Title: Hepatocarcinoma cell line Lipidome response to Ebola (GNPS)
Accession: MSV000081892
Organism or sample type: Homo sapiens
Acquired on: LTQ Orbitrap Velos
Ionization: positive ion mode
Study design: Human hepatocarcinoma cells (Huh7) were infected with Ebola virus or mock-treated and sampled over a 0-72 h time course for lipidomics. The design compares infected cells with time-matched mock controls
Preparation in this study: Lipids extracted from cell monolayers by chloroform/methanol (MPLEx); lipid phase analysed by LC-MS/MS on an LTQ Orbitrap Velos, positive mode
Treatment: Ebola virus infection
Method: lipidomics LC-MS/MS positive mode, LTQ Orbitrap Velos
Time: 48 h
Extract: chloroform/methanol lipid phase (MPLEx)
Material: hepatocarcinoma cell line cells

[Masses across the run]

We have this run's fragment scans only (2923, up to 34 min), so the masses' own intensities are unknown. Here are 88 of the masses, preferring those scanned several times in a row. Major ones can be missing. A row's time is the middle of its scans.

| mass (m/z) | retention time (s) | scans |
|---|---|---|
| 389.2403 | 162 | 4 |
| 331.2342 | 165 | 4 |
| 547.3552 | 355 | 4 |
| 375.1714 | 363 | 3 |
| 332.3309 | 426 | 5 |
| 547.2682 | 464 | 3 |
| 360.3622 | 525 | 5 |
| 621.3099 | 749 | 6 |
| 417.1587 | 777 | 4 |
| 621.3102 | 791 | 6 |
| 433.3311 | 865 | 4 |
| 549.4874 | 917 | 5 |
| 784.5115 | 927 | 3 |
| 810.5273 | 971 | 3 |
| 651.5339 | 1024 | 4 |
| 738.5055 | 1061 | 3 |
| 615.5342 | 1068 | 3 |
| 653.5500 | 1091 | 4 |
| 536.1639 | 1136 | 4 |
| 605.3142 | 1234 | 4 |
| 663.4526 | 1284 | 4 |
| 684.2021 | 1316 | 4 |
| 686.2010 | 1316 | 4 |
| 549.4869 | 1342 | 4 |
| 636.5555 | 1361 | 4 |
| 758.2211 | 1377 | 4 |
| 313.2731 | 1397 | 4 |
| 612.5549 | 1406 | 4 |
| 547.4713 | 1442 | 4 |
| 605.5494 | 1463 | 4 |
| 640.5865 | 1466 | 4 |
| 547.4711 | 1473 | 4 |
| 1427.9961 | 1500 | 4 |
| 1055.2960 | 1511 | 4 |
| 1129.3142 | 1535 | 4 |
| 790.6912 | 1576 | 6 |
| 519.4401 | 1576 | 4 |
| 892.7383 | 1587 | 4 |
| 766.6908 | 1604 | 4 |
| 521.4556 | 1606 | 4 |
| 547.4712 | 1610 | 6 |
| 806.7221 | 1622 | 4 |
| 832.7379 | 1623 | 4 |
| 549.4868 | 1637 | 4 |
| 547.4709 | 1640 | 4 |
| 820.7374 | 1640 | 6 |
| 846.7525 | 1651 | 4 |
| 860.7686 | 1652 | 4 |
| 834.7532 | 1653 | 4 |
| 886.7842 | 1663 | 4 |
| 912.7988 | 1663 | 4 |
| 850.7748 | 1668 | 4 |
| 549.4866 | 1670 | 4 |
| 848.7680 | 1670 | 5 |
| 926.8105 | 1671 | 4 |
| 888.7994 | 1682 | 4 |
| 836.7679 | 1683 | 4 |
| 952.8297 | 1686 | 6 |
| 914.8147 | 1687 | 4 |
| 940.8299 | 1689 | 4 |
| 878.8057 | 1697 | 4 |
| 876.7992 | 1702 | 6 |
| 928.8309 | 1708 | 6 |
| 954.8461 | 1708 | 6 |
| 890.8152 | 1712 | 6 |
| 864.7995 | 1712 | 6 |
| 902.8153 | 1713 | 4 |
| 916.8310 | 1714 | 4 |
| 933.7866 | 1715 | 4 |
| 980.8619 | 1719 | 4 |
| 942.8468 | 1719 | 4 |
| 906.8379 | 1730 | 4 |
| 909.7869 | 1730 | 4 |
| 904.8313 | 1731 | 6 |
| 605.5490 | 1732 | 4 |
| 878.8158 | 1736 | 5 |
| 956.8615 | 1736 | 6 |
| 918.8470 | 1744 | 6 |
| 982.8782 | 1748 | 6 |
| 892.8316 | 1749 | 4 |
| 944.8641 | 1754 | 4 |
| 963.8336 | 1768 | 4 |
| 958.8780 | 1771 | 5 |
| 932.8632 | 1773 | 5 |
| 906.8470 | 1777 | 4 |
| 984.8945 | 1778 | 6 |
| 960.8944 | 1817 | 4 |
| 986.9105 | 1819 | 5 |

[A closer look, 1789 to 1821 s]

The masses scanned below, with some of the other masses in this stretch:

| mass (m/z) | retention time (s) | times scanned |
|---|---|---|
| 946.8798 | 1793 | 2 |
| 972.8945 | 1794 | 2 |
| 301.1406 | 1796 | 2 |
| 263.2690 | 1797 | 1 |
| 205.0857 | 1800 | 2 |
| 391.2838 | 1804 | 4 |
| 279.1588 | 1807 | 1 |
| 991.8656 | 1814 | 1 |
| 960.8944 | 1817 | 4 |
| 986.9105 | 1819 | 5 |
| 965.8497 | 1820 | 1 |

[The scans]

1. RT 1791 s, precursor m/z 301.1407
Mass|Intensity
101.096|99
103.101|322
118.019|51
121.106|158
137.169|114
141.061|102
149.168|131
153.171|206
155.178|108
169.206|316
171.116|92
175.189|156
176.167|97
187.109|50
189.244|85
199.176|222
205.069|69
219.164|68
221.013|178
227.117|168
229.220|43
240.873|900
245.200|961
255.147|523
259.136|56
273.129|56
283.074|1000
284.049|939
Ion formula probably C16H22NaO4+. A better scan would help confirm this.

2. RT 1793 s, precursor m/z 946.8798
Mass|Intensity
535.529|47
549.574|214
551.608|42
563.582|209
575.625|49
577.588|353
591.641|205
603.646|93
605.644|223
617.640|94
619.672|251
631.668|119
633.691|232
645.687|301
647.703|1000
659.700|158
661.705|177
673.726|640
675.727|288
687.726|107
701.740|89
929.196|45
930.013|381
Ion formula probably C60H116NO6+.

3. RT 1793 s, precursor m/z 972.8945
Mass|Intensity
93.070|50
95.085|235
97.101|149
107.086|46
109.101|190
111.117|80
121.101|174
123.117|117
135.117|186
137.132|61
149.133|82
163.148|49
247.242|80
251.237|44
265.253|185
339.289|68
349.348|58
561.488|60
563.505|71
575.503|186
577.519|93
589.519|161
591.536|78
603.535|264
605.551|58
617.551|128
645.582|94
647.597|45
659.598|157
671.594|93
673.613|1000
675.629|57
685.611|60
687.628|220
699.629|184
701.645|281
triacylglycerol; TG 59:3; C62H114O6; [M+NH4]+. Only the total of carbons and double bonds is known.
Peak formulas, by exact mass:
- 93.070 C7H9+
- 95.085 C7H11+
- 97.101 C7H13+
- 107.086 C8H11+
- 109.101 C8H13+
- 111.117 C8H15+
- 121.101 C9H13+
- 123.117 C9H15+
- 135.117 C10H15+
- 137.132 C10H17+
- 149.133 C11H17+
- 163.148 C12H19+
- 247.242 C18H31+
- 251.237 C17H31O+
- 265.253 C18H33O+
- 339.289 C21H39O3+
- 349.348 C24H45O+
- 561.488 C36H65O4+
- 563.505 C36H67O4+
- 575.503 C37H67O4+
- 577.519 C37H69O4+
- 589.519 C38H69O4+
- 591.536 C38H71O4+
- 603.535 C39H71O4+
- 605.551 C39H73O4+
- 617.551 C40H73O4+
- 645.582 C42H77O4+
- 647.597 C42H79O4+
- 659.598 C43H79O4+
- 673.613 C44H81O4+
- 675.629 C44H83O4+
- 685.611 C45H81O4+
- 687.628 C45H83O4+
- 699.629 C46H83O4+
- 701.645 C46H85O4+

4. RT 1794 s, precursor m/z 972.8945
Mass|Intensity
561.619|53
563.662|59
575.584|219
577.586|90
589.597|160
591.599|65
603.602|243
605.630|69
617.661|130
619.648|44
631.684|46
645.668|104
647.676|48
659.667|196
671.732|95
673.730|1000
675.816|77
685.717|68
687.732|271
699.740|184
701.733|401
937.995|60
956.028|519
Ion formula probably C62H118NO6+.

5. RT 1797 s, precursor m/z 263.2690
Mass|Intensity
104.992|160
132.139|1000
Ion formula probably C14H35N2O2+.
Peak formulas, by exact mass:
- 132.139 C7H18NO+

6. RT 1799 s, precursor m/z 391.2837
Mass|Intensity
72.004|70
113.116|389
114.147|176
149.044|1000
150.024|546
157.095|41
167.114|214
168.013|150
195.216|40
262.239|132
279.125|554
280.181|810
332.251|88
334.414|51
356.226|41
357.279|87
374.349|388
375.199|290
Composition C24H39O4+; not identified further. A better scan would help confirm this. Much of the strong signal is not assigned to this ion.

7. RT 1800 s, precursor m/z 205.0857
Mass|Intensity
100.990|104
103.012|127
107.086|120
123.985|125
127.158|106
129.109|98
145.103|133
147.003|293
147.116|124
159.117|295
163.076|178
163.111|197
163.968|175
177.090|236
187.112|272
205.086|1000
Ion formula probably C12H13O3+. A better scan would help confirm this.

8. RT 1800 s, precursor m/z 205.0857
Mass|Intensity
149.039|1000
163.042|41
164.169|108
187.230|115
Ion formula probably C12H13O3+.

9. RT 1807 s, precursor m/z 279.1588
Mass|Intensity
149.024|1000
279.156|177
Likely formula C16H22O4 ([M+H]+, ion C16H23O4+).
Peak formulas, by exact mass:
- 149.024 C8H5O3+
- 279.156 C16H23O4+ precursor
Ranked candidates for C16H22O4 [M+H]+:
- Dibutyl phthalate, CCCCOC(=O)c1ccccc1C(=O)OCCCC, p=0.27
- Diisobutyl phthalate, CC(C)COC(=O)c1ccccc1C(=O)OCC(C)C, p=0.07
- Octyl hydrogen phthalate, CCCCCCCCOC(=O)c1ccccc1C(=O)O, p=0.07
- none of these, p=0.59

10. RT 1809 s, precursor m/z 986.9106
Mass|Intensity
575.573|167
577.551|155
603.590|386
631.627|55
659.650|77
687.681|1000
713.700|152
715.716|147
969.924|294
Composition C63H120NO6+; not identified further. A better scan would help confirm this.

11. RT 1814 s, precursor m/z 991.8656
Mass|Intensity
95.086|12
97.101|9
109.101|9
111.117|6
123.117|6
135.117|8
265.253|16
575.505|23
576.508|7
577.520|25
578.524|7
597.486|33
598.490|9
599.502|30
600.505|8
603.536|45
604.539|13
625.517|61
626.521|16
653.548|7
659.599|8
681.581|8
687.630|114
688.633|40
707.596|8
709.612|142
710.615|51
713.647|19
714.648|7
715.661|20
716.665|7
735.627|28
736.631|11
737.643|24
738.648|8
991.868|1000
Ion formula probably C63H116NaO6+.
Peak formulas, by exact mass:
- 95.086 C7H11+
- 97.101 C7H13+
- 109.101 C8H13+
- 111.117 C8H15+
- 123.117 C9H15+
- 135.117 C10H15+
- 265.253 C18H33O+
- 575.505 C37H67O4+
- 603.536 C39H71O4+
- 659.599 C43H79O4+
- 707.596 C45H80NaO4+
- 713.647 C47H85O4+
- 735.627 C47H84NaO4+
- 991.868 C63H116NaO6+ precursor

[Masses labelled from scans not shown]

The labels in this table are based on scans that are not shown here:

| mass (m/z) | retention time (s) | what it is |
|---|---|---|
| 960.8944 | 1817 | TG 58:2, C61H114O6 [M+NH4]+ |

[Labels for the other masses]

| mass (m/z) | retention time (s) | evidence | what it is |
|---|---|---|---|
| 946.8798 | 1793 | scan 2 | tentatively C60H116NO6+ |
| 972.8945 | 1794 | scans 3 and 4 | TG 59:3, C62H114O6 [M+NH4]+ |
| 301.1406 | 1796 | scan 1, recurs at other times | tentatively C16H22NaO4+ (perhaps background, or a peak's tail) |
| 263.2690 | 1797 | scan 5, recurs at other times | tentatively C14H35N2O2+ (perhaps background, or a peak's tail) |
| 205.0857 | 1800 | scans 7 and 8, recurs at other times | tentatively C12H13O3+ (perhaps background, or a peak's tail) |
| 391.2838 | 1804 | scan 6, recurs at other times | probably C24H39O4+ (the spectrum may be mixed) (perhaps background, or a peak's tail) |
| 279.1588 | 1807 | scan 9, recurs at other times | probably C16H22O4 [M+H]+ (perhaps background, or a peak's tail) |
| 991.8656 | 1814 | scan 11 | tentatively C63H116NaO6+ |
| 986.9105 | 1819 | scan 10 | probably C63H120NO6+ |
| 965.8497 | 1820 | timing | probably [M+Na]+ of the molecule that gives 960.8944 (TG 58:2) |

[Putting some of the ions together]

- At 1817 s, 2 masses probably come from one molecule, TG 58:2 (C61H114O6): 960.8944 [M+NH4]+ and 965.8497 [M+Na]+.